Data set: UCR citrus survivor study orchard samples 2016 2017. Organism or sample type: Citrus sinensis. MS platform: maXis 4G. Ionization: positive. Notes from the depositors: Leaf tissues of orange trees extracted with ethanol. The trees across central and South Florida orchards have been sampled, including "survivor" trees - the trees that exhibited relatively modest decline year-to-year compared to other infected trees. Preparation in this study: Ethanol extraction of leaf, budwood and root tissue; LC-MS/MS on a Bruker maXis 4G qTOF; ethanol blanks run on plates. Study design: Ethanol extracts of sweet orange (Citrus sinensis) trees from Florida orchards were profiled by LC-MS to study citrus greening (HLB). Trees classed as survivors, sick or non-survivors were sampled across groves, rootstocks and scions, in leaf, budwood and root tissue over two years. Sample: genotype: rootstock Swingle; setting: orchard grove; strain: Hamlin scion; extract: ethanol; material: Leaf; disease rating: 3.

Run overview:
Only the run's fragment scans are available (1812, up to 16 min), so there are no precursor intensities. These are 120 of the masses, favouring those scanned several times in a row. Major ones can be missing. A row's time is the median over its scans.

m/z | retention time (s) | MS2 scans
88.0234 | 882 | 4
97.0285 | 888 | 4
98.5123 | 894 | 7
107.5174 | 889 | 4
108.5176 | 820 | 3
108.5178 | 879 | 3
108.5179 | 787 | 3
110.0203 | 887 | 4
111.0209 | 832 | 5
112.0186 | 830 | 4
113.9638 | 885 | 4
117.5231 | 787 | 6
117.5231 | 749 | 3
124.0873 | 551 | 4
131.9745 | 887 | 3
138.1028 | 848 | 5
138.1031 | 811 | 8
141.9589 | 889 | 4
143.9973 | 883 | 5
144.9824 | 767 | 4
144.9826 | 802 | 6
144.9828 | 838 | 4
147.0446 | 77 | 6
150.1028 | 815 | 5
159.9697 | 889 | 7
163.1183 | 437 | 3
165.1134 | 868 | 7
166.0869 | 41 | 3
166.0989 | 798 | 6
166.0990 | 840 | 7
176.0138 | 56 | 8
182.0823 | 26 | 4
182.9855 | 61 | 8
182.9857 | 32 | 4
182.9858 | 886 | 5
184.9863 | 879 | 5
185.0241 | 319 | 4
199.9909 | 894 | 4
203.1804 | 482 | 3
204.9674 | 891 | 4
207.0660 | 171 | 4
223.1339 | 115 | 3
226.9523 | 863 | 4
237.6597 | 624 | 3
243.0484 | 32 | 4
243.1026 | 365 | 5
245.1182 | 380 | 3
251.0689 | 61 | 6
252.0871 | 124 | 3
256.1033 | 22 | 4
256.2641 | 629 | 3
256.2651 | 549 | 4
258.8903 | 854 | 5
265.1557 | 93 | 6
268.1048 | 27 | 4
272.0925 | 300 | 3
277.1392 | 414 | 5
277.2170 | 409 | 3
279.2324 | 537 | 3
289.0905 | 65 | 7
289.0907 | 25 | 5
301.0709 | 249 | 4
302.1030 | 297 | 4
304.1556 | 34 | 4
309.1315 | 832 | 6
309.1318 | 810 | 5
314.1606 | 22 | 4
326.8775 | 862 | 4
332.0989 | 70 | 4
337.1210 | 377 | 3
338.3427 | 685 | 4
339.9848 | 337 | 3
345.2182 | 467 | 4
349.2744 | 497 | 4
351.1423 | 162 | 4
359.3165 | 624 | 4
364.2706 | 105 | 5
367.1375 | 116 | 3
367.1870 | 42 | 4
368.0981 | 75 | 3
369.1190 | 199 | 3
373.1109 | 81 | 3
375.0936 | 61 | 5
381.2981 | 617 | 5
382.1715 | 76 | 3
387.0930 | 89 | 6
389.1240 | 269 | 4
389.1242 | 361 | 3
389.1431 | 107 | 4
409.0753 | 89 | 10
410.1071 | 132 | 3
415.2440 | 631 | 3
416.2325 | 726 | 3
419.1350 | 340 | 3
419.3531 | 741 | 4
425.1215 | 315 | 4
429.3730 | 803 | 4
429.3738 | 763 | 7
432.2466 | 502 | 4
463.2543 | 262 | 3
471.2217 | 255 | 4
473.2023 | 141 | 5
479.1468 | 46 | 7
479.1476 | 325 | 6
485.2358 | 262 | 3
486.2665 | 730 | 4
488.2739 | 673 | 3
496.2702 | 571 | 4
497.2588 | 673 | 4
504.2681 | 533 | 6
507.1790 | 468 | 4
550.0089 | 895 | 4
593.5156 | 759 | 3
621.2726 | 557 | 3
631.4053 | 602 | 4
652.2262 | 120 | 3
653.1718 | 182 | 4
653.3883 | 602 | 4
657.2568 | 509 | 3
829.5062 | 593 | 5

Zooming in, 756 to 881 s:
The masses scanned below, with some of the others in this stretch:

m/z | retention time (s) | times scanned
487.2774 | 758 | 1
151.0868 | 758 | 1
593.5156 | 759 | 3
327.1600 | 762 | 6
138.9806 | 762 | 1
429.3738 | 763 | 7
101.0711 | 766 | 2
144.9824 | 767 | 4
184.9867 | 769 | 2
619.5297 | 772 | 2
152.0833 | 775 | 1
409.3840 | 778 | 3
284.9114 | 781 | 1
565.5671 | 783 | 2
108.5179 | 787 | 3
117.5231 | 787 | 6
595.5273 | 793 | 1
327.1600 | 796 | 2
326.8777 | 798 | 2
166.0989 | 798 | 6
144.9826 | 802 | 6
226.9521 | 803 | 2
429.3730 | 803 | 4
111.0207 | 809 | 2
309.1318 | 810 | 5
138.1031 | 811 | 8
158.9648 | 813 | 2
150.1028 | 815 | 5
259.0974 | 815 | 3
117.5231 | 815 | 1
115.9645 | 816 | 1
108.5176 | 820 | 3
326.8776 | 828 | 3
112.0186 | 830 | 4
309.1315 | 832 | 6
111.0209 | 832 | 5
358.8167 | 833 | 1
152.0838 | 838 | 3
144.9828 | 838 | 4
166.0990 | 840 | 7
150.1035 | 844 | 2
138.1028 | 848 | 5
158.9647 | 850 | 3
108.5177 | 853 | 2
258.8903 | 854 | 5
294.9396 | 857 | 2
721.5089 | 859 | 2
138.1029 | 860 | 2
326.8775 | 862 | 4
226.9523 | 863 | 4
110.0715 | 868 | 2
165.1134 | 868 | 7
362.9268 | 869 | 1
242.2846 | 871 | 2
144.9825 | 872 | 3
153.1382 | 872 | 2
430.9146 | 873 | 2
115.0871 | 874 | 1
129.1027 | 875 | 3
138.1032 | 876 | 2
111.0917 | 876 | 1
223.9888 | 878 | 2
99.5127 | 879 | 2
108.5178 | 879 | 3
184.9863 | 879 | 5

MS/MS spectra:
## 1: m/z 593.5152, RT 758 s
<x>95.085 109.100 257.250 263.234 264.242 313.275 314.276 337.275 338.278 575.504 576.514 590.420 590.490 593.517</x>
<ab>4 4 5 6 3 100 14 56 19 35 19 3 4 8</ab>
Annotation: Best ion formula, uncertain: C37H69O5+.
Assigned peaks:
  575.504: C37H67O4+ (H2O lost)
  337.275: C21H37O3+
  313.275: C19H37O3+
  263.234: C18H31O+
  109.100: C8H13+

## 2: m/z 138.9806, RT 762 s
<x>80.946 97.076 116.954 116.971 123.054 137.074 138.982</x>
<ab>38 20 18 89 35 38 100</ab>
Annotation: Reads as inorganic or metal-containing ion. This scan alone may not settle the call.

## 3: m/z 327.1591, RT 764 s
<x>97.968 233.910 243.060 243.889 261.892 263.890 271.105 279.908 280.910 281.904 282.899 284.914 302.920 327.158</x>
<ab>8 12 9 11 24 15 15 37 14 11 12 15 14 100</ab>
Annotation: Best ion formula, uncertain: C20H23O4+. This scan alone may not settle the call. Some main peaks are unassigned, so the spectrum may be mixed.

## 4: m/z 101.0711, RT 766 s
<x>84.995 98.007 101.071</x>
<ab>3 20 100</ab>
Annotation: Ion formula C4H9N2O+; adduct and structure open.

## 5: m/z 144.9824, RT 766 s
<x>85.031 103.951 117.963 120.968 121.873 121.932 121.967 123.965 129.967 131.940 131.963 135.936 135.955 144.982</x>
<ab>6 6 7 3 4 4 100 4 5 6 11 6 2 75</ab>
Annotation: Reads as inorganic or metal-containing ion.

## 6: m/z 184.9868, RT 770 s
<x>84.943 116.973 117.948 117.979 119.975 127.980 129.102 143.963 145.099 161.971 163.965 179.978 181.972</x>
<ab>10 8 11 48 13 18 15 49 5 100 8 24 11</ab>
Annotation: Reads as inorganic or metal-containing ion.

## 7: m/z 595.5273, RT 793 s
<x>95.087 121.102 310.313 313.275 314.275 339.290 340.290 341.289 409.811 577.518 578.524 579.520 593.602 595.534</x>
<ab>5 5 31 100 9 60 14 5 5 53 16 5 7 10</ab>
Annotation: Precursor loses H2O to 577.518. Fragments with one fitting formula: 121.102 C9H13+. No confident formula. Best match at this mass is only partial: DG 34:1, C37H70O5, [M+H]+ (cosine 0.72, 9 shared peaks).

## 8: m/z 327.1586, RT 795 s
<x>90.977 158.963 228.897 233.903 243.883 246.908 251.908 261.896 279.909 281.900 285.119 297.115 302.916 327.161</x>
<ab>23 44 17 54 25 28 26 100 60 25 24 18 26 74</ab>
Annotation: Best ion formula, uncertain: C20H23O4+. This scan alone may not settle the call. Some main peaks are unassigned, so the spectrum may be mixed.

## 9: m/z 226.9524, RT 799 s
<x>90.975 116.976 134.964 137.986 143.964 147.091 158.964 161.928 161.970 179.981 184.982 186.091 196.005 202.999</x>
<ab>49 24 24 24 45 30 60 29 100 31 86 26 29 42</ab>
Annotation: Reads as salt cluster ion. This scan alone may not settle the call.

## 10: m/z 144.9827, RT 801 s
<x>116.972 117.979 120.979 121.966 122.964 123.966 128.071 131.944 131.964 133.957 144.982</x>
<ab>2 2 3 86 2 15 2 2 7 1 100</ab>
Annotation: Reads as inorganic or metal-containing ion.

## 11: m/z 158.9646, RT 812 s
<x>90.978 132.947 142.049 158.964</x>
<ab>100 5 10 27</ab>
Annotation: Reads as salt cluster ion. This scan alone may not settle the call.

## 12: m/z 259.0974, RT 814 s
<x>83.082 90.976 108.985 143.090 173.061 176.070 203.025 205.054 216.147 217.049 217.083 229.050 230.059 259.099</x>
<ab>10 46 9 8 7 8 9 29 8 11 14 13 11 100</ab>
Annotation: Precursor loses C3H6 to 217.049. No confident formula. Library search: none.

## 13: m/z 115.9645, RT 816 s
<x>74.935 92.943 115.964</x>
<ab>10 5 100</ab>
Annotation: Reads as inorganic or metal-containing ion. This scan alone may not settle the call.

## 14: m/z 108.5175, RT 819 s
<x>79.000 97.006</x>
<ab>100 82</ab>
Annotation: Reads as inorganic or metal-containing ion. This scan alone may not settle the call.

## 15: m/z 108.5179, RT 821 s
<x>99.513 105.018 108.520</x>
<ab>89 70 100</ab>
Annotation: Reads as inorganic or metal-containing ion. This scan alone may not settle the call.

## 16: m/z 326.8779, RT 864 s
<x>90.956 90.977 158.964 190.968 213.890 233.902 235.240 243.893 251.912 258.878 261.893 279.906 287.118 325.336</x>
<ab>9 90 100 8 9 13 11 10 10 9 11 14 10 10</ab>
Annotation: Reads as inorganic or metal-containing ion. This scan alone may not settle the call.

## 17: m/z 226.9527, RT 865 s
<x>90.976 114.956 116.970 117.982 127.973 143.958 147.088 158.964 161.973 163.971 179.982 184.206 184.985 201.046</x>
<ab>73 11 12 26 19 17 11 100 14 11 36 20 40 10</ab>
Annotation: Reads as salt cluster ion. This scan alone may not settle the call.

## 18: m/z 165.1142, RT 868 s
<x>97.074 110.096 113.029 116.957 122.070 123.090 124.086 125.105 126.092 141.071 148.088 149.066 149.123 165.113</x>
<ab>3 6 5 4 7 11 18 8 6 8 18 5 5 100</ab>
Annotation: Best ion formula, uncertain: C8H13N4+.

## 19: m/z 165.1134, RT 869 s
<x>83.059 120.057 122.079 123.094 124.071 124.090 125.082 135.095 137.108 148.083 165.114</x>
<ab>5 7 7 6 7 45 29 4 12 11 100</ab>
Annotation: Best ion formula, uncertain: C8H13N4+.

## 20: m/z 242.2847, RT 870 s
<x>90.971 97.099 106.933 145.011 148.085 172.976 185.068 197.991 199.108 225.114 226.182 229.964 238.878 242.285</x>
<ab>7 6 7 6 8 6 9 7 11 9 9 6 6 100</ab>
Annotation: Best ion formula, uncertain: C16H36N+.

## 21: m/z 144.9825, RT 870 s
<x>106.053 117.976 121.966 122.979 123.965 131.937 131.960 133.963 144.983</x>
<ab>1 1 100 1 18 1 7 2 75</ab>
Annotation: Reads as inorganic or metal-containing ion. This scan alone may not settle the call.

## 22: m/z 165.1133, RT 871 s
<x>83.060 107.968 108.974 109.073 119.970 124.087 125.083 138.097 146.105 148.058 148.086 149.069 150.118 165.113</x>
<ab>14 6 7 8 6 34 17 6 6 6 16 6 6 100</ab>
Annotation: Best ion formula, uncertain: C8H13N4+.
Assigned peaks:
  165.113: precursor
  148.086: C8H10N3+ (NH3 lost)
  125.083: C5H9N4+ (C3H4 lost)
  124.087: C6H10N3+ (C2H3N lost)
  83.060: C4H7N2+ (C4H6N2 lost)

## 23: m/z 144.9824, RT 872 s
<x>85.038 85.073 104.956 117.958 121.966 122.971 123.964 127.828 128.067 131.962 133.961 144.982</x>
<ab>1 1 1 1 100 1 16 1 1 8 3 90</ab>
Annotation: Reads as inorganic or metal-containing ion.

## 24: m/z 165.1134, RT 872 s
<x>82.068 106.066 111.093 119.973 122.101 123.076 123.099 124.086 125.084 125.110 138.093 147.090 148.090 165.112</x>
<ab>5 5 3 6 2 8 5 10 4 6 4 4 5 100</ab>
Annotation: Best ion formula, uncertain: C8H13N4+.

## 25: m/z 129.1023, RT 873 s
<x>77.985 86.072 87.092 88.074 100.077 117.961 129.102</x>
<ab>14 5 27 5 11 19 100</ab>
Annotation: Tentatively 1-Acetylpiperazine, CC(=O)N1CCNCC1 (C6H12N2O, [M+H]+).
Possible structures for C6H12N2O [M+H]+ (probability):
  66% 1-Acetylpiperazine, CC(=O)N1CCNCC1
  34% not listed
Assigned peaks:
  129.102: precursor
  100.077: C5H10NO+ (CH3N lost)
  87.092: C4H11N2+ (C2H2O lost)

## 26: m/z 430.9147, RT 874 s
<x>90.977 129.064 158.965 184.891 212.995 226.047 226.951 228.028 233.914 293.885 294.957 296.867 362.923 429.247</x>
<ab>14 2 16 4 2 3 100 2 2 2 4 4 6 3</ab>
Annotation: Reads as salt cluster ion.

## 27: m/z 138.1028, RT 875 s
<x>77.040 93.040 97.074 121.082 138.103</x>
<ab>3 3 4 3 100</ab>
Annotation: Ion formula C7H12N3+; adduct and structure open. This scan alone may not settle the call.

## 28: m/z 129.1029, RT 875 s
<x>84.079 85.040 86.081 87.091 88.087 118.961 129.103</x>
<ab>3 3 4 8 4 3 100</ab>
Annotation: C6H13N2O+; most likely C6H12N2O as [M+H]+. No structure assigned.
Possible structures for C6H12N2O [M+H]+ (probability):
  13% 1-Acetylpiperazine, CC(=O)N1CCNCC1
  87% not listed
Assigned peaks:
  129.103: precursor
  87.091: C4H11N2+ (C2H2O lost)
  85.040: C3H5N2O+ (C3H8 lost)

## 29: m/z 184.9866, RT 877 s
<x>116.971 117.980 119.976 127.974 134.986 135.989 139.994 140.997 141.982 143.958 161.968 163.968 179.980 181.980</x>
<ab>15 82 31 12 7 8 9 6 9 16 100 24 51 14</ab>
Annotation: Reads as inorganic or metal-containing ion.

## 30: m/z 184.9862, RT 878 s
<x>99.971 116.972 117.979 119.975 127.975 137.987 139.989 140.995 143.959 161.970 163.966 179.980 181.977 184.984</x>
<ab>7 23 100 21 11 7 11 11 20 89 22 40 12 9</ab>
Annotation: Reads as inorganic or metal-containing ion.

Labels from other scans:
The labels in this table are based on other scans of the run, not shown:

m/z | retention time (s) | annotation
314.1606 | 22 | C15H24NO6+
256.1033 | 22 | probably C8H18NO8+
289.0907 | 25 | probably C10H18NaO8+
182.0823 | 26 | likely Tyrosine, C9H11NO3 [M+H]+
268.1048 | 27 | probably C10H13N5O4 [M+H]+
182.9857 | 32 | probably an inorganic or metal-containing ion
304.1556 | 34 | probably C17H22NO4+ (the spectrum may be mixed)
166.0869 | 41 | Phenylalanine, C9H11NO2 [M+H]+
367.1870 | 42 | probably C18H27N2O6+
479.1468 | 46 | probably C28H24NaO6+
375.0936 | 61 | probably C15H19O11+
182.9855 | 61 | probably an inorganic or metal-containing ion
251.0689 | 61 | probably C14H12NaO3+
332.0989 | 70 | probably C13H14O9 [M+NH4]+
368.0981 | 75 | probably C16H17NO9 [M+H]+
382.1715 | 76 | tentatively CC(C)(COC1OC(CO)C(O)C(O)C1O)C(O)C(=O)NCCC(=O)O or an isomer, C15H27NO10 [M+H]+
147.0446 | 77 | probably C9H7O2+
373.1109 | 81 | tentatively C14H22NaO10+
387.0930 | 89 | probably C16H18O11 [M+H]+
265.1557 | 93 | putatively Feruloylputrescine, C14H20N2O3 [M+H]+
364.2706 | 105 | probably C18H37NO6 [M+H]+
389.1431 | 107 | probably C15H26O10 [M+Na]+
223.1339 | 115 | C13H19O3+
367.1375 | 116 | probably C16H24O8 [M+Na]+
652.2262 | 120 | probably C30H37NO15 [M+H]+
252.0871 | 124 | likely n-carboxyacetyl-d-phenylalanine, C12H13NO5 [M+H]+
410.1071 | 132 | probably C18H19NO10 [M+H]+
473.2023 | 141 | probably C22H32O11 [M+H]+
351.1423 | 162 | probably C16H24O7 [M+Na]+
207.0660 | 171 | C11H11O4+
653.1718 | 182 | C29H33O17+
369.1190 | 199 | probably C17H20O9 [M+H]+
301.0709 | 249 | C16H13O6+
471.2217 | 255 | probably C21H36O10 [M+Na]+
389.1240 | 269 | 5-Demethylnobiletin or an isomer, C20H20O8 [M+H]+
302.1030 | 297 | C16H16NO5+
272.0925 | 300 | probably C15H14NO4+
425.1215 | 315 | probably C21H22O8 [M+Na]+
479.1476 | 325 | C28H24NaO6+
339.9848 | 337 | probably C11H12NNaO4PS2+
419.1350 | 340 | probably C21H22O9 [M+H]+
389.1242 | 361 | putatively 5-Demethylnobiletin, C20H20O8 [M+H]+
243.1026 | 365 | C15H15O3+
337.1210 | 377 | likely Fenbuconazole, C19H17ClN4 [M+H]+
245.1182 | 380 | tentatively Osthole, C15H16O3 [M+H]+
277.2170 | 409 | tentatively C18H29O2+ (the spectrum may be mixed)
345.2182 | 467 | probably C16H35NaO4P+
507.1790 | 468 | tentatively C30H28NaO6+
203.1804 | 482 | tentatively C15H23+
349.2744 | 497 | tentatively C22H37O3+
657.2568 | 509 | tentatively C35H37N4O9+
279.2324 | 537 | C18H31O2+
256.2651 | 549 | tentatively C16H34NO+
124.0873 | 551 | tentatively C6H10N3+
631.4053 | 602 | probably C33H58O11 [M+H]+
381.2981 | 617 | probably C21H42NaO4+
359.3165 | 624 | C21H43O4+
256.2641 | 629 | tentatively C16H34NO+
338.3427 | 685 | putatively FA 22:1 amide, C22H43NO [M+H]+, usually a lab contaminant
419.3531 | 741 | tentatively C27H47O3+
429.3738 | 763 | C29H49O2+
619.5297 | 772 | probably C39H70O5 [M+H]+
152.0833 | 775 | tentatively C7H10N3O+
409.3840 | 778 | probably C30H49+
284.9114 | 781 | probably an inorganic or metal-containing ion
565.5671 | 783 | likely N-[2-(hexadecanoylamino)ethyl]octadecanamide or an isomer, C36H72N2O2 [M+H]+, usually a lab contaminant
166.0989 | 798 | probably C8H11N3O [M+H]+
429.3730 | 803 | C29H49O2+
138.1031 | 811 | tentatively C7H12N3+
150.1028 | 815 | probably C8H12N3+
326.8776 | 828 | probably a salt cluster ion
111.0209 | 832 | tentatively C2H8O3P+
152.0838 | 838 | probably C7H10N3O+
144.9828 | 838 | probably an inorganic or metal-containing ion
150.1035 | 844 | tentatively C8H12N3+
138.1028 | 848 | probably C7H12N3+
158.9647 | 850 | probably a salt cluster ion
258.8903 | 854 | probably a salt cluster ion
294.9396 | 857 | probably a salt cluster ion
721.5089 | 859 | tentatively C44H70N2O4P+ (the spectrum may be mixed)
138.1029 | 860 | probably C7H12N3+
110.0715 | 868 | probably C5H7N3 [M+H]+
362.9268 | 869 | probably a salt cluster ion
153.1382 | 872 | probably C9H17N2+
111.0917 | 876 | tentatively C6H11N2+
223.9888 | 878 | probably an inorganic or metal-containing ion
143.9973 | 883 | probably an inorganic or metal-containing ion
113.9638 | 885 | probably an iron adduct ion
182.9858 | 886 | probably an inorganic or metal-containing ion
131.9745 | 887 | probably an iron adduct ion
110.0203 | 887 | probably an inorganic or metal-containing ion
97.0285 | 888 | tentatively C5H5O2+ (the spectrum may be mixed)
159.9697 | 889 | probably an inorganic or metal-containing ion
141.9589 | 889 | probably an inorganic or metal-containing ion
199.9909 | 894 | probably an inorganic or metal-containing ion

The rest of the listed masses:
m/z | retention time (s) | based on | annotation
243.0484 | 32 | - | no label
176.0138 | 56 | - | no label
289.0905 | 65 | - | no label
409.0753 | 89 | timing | probably [M+Na]+ of the molecule that gives 387.0930 (C16H18O11)
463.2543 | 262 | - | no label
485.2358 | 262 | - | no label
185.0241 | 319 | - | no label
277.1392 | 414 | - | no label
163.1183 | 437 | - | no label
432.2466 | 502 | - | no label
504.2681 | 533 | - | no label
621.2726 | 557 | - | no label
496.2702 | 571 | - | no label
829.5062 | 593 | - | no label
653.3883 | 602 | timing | probably [M+Na]+ of the molecule that gives 631.4053 (C33H58O11)
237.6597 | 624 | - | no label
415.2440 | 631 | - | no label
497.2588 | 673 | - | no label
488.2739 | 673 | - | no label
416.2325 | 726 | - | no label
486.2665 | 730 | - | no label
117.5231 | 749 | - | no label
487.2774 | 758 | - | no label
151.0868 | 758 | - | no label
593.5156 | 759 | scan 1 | tentatively C37H69O5+
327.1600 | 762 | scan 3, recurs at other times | tentatively C20H23O4+ (the spectrum may be mixed) (perhaps background, or a peak's tail)
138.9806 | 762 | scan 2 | probably an inorganic or metal-containing ion
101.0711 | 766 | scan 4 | probably C4H9N2O+
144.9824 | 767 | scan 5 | probably an inorganic or metal-containing ion
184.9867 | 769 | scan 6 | probably an inorganic or metal-containing ion
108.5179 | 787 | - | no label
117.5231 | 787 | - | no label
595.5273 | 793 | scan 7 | no label
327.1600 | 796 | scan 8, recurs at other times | tentatively C20H23O4+ (the spectrum may be mixed) (perhaps background, or a peak's tail)
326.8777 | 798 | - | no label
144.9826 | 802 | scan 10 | probably an inorganic or metal-containing ion
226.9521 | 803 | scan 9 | probably a salt cluster ion
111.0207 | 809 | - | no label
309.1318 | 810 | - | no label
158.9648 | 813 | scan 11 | probably a salt cluster ion
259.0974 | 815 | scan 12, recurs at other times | no label (perhaps background, or a peak's tail)
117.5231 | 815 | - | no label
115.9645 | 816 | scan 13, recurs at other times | probably an inorganic or metal-containing ion (perhaps background, or a peak's tail)
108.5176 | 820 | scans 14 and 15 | probably an inorganic or metal-containing ion
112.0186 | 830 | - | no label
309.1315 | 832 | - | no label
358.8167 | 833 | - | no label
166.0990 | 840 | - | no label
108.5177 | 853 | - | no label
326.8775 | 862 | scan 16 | probably an inorganic or metal-containing ion
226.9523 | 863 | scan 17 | probably a salt cluster ion
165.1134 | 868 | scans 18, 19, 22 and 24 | tentatively C8H13N4+
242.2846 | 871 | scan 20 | tentatively C16H36N+
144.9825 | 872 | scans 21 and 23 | probably an inorganic or metal-containing ion
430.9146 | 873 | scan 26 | probably a salt cluster ion
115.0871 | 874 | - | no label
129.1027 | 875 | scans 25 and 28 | tentatively 1-Acetylpiperazine, C6H12N2O [M+H]+
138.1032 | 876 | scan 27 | probably C7H12N3+
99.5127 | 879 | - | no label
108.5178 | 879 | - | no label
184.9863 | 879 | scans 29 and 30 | probably an inorganic or metal-containing ion
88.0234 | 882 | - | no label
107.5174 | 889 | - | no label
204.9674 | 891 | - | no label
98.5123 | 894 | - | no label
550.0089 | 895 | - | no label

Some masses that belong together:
- At 89 s, 2 masses probably come from one molecule, C16H18O11: 387.0930 [M+H]+ and 409.0753 [M+Na]+.
- At 602 s, 2 masses probably come from one molecule, C33H58O11: 631.4053 [M+H]+ and 653.3883 [M+Na]+.